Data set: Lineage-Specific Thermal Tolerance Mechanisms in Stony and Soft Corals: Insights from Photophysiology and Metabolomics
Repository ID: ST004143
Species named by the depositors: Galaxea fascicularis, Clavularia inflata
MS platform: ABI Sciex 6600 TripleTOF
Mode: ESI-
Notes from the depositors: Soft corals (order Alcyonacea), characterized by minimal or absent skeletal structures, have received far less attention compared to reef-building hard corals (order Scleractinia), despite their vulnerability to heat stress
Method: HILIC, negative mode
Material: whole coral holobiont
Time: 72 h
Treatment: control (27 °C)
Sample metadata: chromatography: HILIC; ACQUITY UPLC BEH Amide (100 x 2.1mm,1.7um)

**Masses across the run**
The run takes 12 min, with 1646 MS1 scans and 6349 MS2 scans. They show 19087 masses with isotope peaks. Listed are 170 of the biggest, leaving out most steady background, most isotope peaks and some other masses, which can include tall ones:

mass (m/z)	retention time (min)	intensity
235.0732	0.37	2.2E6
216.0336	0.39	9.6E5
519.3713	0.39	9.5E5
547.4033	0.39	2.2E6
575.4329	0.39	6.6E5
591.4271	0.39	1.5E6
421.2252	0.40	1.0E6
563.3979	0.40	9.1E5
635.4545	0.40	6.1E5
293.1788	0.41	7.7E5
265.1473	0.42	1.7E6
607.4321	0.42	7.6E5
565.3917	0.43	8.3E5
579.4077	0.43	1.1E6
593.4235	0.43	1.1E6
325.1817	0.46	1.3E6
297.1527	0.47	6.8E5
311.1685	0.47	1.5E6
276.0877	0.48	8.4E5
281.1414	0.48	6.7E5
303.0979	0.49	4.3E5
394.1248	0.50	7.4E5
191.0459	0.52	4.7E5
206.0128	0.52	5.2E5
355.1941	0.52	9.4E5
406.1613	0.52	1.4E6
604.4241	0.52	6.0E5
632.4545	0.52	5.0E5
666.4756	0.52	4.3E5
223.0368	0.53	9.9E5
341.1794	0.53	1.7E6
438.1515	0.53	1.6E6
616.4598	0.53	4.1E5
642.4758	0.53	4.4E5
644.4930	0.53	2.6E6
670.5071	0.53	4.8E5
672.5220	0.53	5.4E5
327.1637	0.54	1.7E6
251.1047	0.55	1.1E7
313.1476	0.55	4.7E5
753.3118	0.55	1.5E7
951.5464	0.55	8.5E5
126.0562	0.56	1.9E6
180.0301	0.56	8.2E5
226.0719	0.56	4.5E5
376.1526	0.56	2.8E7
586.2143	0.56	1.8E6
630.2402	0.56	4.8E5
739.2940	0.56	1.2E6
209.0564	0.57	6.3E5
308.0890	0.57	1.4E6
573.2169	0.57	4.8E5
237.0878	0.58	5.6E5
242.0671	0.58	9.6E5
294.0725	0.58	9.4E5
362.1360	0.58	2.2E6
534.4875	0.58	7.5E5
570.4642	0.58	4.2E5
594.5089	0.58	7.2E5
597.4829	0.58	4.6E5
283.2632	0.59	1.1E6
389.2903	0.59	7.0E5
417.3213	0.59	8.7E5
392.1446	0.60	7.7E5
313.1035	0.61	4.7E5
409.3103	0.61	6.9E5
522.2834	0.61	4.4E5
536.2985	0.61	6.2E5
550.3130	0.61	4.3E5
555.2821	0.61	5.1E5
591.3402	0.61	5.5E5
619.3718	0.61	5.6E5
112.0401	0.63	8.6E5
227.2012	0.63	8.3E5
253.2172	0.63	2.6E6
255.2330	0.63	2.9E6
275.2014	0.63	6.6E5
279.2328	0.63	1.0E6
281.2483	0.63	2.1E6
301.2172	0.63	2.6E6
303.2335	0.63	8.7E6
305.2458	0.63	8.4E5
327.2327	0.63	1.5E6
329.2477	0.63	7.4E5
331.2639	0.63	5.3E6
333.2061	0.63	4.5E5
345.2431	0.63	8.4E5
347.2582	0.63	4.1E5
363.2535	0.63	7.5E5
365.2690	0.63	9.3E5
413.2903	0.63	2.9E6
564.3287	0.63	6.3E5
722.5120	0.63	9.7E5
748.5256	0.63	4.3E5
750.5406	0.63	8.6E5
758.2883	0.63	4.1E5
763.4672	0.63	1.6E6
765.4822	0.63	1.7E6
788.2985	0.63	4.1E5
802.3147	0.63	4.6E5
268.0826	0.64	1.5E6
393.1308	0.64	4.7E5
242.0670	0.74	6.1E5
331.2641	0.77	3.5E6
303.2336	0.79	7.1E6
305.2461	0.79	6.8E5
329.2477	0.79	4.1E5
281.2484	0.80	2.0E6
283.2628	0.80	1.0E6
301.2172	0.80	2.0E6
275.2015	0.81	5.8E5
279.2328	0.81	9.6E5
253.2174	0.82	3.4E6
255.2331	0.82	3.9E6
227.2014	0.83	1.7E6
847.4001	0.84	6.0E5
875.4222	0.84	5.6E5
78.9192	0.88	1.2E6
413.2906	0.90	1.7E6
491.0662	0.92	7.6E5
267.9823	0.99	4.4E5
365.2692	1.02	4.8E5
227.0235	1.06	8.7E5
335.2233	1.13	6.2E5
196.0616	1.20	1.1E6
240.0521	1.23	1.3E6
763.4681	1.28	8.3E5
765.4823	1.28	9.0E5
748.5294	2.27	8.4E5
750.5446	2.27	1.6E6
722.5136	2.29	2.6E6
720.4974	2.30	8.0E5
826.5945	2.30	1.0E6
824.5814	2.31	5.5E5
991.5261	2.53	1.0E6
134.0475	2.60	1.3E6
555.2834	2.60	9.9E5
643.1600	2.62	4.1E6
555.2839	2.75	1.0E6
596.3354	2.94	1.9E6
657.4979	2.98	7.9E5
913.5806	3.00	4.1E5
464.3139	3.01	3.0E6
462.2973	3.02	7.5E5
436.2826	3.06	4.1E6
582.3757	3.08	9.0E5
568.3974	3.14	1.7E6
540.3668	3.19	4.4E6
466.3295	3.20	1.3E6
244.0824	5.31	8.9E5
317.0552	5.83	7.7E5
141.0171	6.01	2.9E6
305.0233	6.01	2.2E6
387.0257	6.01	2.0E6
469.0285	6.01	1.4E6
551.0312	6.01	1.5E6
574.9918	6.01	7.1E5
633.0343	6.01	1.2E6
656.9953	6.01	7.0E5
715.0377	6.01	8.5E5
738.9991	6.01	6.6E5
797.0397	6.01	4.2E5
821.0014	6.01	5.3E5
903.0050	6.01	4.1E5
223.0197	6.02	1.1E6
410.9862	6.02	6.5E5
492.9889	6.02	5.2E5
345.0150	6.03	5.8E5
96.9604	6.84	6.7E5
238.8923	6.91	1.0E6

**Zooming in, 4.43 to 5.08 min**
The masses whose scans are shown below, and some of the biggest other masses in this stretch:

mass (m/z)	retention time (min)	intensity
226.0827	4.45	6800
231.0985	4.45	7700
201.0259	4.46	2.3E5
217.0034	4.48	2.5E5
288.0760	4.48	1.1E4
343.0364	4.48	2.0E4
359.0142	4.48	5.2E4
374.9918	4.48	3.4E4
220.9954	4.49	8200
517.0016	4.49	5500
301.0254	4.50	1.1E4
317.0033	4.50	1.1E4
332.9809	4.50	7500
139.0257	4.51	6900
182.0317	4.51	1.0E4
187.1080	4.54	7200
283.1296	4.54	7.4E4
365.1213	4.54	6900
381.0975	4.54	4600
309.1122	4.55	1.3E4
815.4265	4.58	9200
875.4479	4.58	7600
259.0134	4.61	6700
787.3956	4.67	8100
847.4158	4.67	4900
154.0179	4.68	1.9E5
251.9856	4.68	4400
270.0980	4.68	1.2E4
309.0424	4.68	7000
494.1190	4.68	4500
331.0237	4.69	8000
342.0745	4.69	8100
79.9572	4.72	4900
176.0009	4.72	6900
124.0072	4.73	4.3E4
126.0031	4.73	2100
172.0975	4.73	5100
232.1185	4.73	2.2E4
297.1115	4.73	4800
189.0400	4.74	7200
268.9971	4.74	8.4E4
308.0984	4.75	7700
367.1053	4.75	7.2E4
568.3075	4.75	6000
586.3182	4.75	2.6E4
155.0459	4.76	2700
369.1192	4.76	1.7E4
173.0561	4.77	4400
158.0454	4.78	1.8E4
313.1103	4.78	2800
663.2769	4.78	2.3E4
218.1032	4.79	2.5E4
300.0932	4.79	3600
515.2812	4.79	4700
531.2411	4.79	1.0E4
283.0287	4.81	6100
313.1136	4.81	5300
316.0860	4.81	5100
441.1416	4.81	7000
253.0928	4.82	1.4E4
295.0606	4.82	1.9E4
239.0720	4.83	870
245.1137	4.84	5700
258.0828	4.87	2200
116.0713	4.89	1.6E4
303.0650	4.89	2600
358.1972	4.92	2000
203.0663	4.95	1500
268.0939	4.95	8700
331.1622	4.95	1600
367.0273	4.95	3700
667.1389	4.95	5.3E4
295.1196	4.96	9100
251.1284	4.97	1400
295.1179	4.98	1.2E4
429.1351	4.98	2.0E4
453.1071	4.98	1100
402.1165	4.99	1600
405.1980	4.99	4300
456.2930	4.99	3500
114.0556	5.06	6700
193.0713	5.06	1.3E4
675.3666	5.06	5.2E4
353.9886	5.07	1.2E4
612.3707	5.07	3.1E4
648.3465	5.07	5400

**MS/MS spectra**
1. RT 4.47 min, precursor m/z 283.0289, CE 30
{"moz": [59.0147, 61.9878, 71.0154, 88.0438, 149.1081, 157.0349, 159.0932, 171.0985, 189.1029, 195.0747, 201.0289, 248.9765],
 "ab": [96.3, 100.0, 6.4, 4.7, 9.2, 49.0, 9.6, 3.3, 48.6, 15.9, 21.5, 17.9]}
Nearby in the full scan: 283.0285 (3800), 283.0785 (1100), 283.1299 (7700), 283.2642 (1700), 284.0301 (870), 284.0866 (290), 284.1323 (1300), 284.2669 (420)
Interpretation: Low-mass fragments fit 59.0147 C2H3O2-. Ranked ion formulas (unconfirmed): C9H7N4O7- 0.08. The spectrum may be mixed.

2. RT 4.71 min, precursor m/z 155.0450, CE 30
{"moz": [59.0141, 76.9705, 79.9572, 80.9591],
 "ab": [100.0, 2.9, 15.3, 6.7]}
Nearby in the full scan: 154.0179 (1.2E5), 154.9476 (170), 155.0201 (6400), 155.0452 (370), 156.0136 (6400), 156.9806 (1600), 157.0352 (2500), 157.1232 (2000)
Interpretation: Tentative composition C6H7N2O3-. This ion alone may not settle the call. The spectrum may be mixed.
Assigned peaks: 59.0141 = C2H3O2- (C4H4N2O lost)

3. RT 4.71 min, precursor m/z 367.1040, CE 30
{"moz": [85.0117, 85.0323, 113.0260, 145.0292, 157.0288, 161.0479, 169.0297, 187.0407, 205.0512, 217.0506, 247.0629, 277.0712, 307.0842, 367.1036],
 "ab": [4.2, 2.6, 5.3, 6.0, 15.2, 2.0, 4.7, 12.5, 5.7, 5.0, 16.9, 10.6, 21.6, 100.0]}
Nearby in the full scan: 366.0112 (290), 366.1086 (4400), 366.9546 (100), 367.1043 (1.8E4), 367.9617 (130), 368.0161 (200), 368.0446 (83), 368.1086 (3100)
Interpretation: Neutral losses: C2H4O2 to 307.0842, C6H10O5 to 205.0512, C6H12O6 to 187.0407.

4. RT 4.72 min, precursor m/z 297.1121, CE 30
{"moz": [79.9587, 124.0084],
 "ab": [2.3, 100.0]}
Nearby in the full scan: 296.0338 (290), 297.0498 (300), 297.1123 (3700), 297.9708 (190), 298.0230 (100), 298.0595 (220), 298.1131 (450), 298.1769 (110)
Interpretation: Tentative composition C10H21N2O6S-.
Assigned peaks: 124.0084 = C2H6NO3S-

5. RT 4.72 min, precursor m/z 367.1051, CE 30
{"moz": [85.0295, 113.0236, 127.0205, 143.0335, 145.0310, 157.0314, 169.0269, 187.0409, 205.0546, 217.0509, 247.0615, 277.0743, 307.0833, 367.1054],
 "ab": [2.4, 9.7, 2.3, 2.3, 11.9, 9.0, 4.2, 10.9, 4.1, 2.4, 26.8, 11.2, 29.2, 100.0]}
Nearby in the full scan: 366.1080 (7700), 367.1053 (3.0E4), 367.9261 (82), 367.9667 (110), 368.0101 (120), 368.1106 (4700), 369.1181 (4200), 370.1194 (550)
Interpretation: Neutral losses: C2H4O2 to 307.0833, C6H10O5 to 205.0546, C6H12O6 to 187.0409. Low-mass fragments fit 85.0295 C4H5O2-.

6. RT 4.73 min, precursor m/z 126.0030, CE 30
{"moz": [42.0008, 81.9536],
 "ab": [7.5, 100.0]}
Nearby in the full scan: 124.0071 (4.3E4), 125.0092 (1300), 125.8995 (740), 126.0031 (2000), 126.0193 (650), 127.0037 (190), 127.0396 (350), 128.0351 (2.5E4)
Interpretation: Reads as inorganic or metal-containing ion.

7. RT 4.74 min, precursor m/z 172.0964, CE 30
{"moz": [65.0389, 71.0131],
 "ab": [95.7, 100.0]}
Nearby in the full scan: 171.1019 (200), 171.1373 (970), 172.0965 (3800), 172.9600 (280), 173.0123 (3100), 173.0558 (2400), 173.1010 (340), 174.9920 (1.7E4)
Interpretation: Tentative composition C8H14NO3-. This ion alone may not settle the call.
Assigned peaks: 65.0389 = C5H5- | 71.0131 = C3H3O2-

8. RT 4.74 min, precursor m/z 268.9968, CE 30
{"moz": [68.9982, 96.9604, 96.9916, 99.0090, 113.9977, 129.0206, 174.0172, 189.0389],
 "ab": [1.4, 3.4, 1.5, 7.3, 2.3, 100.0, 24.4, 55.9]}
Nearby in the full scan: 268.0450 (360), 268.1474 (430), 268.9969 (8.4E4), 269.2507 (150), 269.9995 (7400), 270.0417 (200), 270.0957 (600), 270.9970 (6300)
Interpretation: Likely formula C7H10O9S ([M-H]-, ion C7H9O9S-).
Assigned peaks: 99.0090 = C4H3O3- | 129.0206 = C5H5O4- | 189.0389 = C7H9O6- (SO3 lost)
Candidates for C7H10O9S [M-H]-, with the chance of each: COC1=C(OS(=O)(=O)O)C(=O)OC1C(O)CO (in silico) (13%) | COC1=C(OS(=O)(=O)O)C(C(O)CO)OC1=O (in silico) (8%) | not listed (79%)

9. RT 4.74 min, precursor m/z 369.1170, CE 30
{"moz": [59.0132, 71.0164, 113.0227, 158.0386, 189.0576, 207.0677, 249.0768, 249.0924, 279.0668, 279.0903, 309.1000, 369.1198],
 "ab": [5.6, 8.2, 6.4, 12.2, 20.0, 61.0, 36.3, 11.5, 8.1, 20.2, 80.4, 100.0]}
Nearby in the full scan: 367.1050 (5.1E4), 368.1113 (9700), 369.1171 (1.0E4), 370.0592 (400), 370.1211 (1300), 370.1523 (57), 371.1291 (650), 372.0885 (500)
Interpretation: Likely formula C17H22O9 ([M-H]-, ion C17H21O9-).
Assigned peaks: 59.0132 = C2H3O2- | 113.0227 = C5H5O3- | 207.0677 = C11H11O4- | 249.0768 = C13H13O5- | 279.0668 = C17H11O4- | 309.1000 = C15H17O7- (C2H4O2 lost) | 369.1198 = precursor

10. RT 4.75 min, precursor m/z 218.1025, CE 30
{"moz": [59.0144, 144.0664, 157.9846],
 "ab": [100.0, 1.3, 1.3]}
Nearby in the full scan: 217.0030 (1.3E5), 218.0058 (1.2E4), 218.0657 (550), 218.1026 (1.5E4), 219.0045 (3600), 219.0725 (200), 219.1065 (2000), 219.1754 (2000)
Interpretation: Tentative composition C9H16NO5-.
Assigned peaks: 59.0144 = C2H3O2-

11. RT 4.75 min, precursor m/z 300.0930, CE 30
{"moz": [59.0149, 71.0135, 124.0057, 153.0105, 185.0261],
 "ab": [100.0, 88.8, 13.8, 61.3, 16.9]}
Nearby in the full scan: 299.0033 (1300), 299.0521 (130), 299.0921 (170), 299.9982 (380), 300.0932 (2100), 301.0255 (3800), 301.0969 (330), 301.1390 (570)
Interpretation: Low-mass fragments fit 71.0135 C3H3O2-, 59.0149 C2H3O2-. Ranked ion formulas (unconfirmed): C13H18NO5S- 0.26.

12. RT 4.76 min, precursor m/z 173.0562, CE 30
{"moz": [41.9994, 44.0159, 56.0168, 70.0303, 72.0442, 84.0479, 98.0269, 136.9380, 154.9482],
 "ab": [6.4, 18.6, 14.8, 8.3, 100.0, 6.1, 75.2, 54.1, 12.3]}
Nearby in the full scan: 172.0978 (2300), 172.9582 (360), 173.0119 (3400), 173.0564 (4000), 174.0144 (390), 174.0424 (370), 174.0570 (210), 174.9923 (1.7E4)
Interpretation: Low-mass fragments fit 72.0442 C3H6NO-, 70.0303 C3H4NO-.

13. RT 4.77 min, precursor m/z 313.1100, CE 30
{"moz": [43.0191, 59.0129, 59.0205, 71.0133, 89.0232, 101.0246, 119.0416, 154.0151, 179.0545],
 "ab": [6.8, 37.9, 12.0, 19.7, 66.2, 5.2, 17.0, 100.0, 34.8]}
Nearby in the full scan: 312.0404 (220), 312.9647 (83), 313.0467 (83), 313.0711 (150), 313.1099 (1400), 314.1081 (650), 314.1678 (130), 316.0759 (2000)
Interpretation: Likely formula C11H22O10 ([M-H]-, ion C11H21O10-). A better scan would help confirm this.
Assigned peaks: 43.0191 = C2H3O- | 59.0129 = C2H3O2- | 71.0133 = C3H3O2- | 89.0232 = C3H5O3- | 101.0246 = C4H5O3- | 179.0545 = C6H11O6-

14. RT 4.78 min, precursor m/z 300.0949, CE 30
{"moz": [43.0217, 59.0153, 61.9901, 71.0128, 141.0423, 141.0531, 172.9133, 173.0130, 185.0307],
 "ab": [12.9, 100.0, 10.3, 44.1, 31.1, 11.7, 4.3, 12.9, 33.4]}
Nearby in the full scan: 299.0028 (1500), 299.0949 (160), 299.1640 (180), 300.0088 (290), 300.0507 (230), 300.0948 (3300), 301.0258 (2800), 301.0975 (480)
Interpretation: Low-mass fragments fit 71.0128 C3H3O2-, 59.0153 C2H3O2-.

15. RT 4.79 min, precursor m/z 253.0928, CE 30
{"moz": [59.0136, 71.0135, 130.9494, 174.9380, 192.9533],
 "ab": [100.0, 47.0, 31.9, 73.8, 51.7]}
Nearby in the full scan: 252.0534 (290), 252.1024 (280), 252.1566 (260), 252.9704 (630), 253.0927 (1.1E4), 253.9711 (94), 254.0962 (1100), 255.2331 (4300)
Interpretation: Tentative composition C9H17O8-. Much of the strong signal is not assigned to this ion.

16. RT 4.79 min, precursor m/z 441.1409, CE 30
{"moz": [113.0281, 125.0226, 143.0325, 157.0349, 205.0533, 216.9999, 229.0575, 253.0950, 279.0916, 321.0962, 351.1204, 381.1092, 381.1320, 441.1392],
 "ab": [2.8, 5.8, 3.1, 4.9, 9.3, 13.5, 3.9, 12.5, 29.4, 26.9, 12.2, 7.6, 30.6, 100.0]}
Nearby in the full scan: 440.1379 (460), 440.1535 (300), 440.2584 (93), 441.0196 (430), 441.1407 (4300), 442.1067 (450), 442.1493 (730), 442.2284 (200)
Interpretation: Tentative composition C20H25O11-. A better scan would help confirm this.

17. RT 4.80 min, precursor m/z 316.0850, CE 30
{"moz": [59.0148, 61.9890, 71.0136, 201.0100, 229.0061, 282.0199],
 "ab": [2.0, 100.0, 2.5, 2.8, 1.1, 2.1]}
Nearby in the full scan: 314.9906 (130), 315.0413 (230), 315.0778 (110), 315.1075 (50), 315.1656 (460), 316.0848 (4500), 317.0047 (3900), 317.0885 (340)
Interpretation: Appears at about the same time as scan 15, and the two masses fit one molecule, C9H18O8, as [M-H]- there and [M+NO3]- here. Without that clue: Ranked ion formulas (unconfirmed): C13H18NO6S- 0.63.

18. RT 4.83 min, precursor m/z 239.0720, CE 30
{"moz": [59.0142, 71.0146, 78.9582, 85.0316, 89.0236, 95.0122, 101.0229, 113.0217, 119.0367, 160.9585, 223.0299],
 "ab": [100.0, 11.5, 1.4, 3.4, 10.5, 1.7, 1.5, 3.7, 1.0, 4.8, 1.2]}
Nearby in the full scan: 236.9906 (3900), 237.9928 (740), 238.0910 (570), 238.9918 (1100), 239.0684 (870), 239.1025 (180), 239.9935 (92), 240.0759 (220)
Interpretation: Ranked ion formulas (unconfirmed): C15H11O3- 0.83. Top candidate: [M-H]- of C15H12O3. If C15H11O3-: assigned product ions: 89.0236 C3H5O3-, 71.0146 C3H3O2-, 59.0142 C2H3O2-.

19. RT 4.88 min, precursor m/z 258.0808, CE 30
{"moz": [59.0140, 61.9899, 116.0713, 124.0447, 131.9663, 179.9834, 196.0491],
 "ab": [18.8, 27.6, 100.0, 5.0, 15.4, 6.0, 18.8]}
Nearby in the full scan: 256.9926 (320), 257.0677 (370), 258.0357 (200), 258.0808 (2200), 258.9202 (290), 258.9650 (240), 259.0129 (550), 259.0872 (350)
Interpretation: Low-mass fragments fit 116.0713 C5H10NO2-, 59.0140 C2H3O2-.

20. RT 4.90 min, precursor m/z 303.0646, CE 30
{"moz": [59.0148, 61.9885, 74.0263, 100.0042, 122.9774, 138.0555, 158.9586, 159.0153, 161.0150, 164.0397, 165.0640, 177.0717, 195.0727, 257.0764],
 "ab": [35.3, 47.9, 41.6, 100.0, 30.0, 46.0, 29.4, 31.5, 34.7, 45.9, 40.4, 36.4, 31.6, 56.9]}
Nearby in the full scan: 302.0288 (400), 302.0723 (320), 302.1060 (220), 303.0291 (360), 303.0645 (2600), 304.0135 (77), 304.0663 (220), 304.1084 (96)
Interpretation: Low-mass fragments fit 100.0042 C3H2NO3-, 59.0148 C2H3O2-. Ranked ion formulas (unconfirmed): C11H15N2O6S- 0.43.

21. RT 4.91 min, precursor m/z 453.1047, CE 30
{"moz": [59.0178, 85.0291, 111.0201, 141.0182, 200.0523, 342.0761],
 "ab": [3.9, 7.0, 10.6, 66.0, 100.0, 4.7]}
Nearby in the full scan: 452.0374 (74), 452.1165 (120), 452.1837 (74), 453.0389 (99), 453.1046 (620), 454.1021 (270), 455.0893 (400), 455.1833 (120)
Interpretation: Ranked ion formulas (unconfirmed): C21H17N4O8- 0.09.

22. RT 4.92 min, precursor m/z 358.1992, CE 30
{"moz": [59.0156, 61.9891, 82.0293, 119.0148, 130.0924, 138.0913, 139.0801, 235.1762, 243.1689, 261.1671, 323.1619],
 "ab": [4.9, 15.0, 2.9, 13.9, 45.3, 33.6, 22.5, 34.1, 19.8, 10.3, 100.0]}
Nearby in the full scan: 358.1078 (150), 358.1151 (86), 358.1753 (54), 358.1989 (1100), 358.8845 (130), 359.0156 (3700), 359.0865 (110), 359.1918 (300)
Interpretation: Composition C16H28N3O6-; not identified further. A better scan would help confirm this.
Assigned peaks: 138.0913 = C8H12NO- | 243.1689 = C12H23N2O3- | 323.1619 = C16H23N2O5- (H2O + NH3 lost)

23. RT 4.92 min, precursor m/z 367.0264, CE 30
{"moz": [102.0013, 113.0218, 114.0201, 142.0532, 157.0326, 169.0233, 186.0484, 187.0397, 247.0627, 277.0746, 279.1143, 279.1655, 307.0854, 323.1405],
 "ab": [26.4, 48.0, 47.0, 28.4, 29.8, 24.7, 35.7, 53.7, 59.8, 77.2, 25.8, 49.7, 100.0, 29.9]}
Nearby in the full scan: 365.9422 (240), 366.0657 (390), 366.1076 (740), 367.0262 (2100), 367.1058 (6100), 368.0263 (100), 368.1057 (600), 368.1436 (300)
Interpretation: Low-mass fragments fit 114.0201 C4H4NO3-. The spectrum may be mixed.

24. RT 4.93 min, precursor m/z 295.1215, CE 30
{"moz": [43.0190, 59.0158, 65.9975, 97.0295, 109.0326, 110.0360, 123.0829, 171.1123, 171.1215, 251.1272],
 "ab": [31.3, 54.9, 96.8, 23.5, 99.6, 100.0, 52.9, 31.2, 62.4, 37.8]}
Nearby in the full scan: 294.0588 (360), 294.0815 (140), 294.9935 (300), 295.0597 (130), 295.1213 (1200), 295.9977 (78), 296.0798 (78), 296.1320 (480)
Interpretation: Low-mass fragments fit 123.0829 C8H11O-, 43.0190 C2H3O-.

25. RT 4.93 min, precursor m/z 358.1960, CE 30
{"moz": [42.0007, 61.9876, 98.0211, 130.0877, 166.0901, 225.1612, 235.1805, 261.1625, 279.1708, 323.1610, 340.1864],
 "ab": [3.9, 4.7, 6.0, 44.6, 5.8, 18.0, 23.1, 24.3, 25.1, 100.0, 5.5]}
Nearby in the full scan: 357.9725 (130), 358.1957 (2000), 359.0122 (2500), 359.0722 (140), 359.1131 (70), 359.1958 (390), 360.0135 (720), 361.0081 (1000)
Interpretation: Likely formula C16H29N3O6 ([M-H]-, ion C16H28N3O6-). A better scan would help confirm this.
Assigned peaks: 130.0877 = C6H12NO2- | 225.1612 = C12H21N2O2- | 235.1805 = C14H23N2O- | 261.1625 = C15H21N2O2- | 279.1708 = C15H23N2O3- (CH5NO3 lost) | 323.1610 = C16H23N2O5- (H2O + NH3 lost) | 340.1864 = C16H26N3O5- (H2O lost)
Candidates for C16H29N3O6 [M-H]-, with the chance of each: Asp-Ile-Leu, CCC(C)C(NC(=O)C(N)CC(=O)O)C(=O)NC(CC(C)C)C(=O)O (4%) | Asp-Ile-Ile, CCC(C)C(NC(=O)C(NC(=O)C(N)CC(=O)O)C(C)CC)C(=O)O (4%) | Asp-Leu-Leu, CC(C)CC(NC(=O)C(CC(C)C)NC(=O)C(N)CC(=O)O)C(=O)O (3%) | Asp-Leu-Ile, CCC(C)C(NC(=O)C(CC(C)C)NC(=O)C(N)CC(=O)O)C(=O)O (3%) | not listed (86%)

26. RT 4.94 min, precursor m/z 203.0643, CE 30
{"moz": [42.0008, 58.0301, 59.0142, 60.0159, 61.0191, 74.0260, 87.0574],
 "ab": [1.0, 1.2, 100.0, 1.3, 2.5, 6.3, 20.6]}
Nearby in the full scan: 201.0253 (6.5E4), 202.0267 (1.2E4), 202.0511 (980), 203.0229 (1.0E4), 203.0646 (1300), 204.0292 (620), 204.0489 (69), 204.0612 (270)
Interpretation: Likely formula C7H12N2O5 ([M-H]-, ion C7H11N2O5-). The spectrum may be mixed.
Assigned peaks: 59.0142 = C2H3O2- | 74.0260 = C2H4NO2- | 87.0574 = C3H7N2O-

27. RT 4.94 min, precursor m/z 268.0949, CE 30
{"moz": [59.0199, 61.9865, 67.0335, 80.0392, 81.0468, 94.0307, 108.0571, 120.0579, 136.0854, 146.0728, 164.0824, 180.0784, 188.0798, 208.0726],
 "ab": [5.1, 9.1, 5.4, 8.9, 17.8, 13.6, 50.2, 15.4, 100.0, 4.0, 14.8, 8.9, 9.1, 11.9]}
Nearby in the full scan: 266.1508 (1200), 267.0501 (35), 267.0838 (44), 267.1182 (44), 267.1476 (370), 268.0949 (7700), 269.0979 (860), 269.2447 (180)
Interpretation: Tentative composition C10H19ClNO5-. This ion alone may not settle the call. Much of the strong signal is not assigned to this ion.

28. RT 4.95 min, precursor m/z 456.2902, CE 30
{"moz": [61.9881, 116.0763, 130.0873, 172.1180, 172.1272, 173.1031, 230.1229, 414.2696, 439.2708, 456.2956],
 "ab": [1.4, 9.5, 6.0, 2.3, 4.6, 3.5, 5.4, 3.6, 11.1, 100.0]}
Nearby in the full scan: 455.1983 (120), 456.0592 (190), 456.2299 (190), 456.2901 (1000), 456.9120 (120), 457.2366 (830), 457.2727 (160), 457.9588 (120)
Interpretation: Composition C20H38N7O5-; not identified further. A better scan would help confirm this.
Assigned peaks: 130.0873 = C6H12NO2- | 173.1031 = C6H13N4O2- | 414.2696 = C19H36N5O5- (CH2N2 lost) | 439.2708 = C20H35N6O5- (NH3 lost) | 456.2956 = precursor

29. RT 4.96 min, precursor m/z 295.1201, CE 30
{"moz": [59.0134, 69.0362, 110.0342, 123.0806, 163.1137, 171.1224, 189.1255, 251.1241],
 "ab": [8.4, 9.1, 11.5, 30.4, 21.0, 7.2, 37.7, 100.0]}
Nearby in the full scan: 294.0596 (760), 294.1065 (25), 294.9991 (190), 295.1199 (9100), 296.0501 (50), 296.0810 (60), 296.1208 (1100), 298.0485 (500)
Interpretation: Tentative composition C15H19O6-. A better scan would help confirm this. Much of the strong signal is not assigned to this ion.

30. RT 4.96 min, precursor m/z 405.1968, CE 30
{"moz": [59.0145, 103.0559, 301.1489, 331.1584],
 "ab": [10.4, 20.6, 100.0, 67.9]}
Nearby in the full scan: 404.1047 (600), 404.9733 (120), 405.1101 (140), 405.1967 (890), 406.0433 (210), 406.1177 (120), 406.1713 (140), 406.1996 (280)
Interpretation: Tentative composition C16H29N4O8-. This ion alone may not settle the call.
Assigned peaks: 59.0145 = C2H3O2- | 103.0559 = C8H7- | 331.1584 = C13H23N4O6- (C3H6O2 lost)

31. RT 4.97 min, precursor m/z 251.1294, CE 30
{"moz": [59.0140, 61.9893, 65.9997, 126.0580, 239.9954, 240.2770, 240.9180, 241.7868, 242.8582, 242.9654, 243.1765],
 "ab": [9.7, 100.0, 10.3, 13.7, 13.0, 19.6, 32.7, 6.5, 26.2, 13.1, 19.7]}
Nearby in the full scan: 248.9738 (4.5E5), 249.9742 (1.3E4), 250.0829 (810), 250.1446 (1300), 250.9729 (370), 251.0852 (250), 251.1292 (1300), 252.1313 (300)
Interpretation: Tentative composition C14H19O4-. May be an in-source fragment. Much of the strong signal is not assigned to this ion. The spectrum may be mixed.

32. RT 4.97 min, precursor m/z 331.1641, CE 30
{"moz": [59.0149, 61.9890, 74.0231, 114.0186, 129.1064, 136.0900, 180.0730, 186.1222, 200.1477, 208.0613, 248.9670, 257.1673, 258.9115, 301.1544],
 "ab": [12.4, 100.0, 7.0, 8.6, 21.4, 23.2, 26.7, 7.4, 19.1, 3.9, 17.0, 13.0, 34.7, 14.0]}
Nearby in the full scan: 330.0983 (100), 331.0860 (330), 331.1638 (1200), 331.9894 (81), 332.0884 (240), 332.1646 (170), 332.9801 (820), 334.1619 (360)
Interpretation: Neutral losses: CH2O to 301.1544. Low-mass fragments fit 114.0186 C4H4NO3-, 74.0231 C2H4NO2-, 59.0149 C2H3O2-.

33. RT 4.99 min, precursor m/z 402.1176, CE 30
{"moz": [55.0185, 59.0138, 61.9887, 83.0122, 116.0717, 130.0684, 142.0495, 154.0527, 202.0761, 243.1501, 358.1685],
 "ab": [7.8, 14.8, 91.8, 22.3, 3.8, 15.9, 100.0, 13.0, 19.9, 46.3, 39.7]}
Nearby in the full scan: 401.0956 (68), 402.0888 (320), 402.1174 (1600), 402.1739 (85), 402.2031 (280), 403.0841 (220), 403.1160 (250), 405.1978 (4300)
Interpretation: Low-mass fragments fit 59.0138 C2H3O2-, 55.0185 C3H3O-.

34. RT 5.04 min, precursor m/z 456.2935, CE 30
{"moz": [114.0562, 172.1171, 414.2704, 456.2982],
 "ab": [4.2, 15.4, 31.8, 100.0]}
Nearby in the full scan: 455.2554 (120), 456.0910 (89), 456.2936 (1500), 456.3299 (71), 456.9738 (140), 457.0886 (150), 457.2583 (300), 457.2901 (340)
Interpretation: Likely formula C20H39N7O5 ([M-H]-, ion C20H38N7O5-). A better scan would help confirm this.
Assigned peaks: 114.0562 = C5H8NO2- | 414.2704 = C19H36N5O5- (CH2N2 lost) | 456.2982 = precursor

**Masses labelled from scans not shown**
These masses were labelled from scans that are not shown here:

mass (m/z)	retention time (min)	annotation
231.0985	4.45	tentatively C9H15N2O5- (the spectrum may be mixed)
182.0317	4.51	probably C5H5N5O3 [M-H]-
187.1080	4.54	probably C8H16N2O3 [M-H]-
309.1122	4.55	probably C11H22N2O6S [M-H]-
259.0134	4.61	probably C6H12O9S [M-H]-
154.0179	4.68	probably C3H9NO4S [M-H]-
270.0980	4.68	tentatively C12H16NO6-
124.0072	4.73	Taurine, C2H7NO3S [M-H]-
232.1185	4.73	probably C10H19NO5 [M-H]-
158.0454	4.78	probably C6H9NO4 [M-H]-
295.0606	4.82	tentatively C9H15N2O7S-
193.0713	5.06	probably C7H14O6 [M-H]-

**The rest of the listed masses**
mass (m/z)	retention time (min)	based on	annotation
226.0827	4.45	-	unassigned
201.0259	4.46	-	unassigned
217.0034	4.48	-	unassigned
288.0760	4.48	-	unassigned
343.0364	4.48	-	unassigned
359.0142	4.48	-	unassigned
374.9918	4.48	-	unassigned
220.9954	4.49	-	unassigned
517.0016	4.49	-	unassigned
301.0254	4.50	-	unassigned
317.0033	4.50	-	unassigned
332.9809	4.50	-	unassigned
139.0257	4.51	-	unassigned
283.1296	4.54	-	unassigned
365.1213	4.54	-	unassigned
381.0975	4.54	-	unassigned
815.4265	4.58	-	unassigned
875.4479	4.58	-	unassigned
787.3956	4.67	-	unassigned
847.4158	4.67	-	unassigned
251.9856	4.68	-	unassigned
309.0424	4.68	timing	probably [2M-H]- of the molecule that gives 154.0179 (C3H9NO4S)
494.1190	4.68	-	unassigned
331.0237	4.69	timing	probably [2M+Na-2H]- of the molecule that gives 154.0179 (C3H9NO4S)
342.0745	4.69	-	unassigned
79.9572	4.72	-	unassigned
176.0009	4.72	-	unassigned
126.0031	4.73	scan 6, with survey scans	probably an isotope peak of 124.0072
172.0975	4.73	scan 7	tentatively C8H14NO3-
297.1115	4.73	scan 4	tentatively C10H21N2O6S-
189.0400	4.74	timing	probably an in-source fragment of the molecule that gives 268.9971 (C7H10O9S)
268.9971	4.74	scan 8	probably C7H10O9S [M-H]-
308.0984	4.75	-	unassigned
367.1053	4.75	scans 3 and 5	unassigned
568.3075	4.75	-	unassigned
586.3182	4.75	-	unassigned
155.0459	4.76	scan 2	tentatively C6H7N2O3- (the spectrum may be mixed)
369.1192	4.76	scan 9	probably C17H22O9 [M-H]-
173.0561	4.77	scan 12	unassigned
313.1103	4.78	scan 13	probably C11H22O10 [M-H]-
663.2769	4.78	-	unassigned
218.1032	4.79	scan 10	tentatively C9H16NO5-
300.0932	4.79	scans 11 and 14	unassigned
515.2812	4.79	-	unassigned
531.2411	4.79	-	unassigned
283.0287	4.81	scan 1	unassigned
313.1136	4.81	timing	probably [M+CH3COO]- of the molecule that gives 253.0928 (tentatively C9H18O8)
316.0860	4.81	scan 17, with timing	probably [M+NO3]- of the molecule that gives 253.0928 (tentatively C9H18O8)
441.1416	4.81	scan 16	tentatively C20H25O11-
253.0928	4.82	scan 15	tentatively C9H17O8- (the spectrum may be mixed), which with 313.1136 and 316.0860 fits [M-H]- of C9H18O8
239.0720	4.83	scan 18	unassigned
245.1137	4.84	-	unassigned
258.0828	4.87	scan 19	unassigned
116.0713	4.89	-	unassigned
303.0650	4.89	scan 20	unassigned
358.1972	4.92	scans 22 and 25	probably C16H29N3O6 [M-H]-
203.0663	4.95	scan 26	probably C7H12N2O5 [M-H]- (the spectrum may be mixed)
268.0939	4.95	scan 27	tentatively C10H19ClNO5- (the spectrum may be mixed)
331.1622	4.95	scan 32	unassigned
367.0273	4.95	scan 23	unassigned
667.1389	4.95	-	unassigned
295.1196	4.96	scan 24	unassigned
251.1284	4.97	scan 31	tentatively C14H19O4- (the spectrum may be mixed)
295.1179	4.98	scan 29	tentatively C15H19O6- (the spectrum may be mixed)
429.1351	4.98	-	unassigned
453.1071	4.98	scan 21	unassigned
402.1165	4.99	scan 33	unassigned
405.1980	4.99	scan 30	tentatively C16H29N4O8-
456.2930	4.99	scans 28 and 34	probably C20H39N7O5 [M-H]-
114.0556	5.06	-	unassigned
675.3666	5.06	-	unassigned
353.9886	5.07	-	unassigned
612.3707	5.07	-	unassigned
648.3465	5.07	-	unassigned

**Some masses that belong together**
- At 4.68 min, 3 masses probably come from one molecule, C3H9NO4S: 154.0179 [M-H]-, 309.0424 [2M-H]- and 331.0237 [2M+Na-2H]-.
- At 4.74 min, 2 masses probably come from one molecule, C7H10O9S: 268.9971 [M-H]- and 189.0400 fragment.
- At 4.82 min, 3 masses probably come from one molecule, C9H18O8: 253.0928 [M-H]-, 313.1136 [M+CH3COO]- and 316.0860 [M+NO3]-.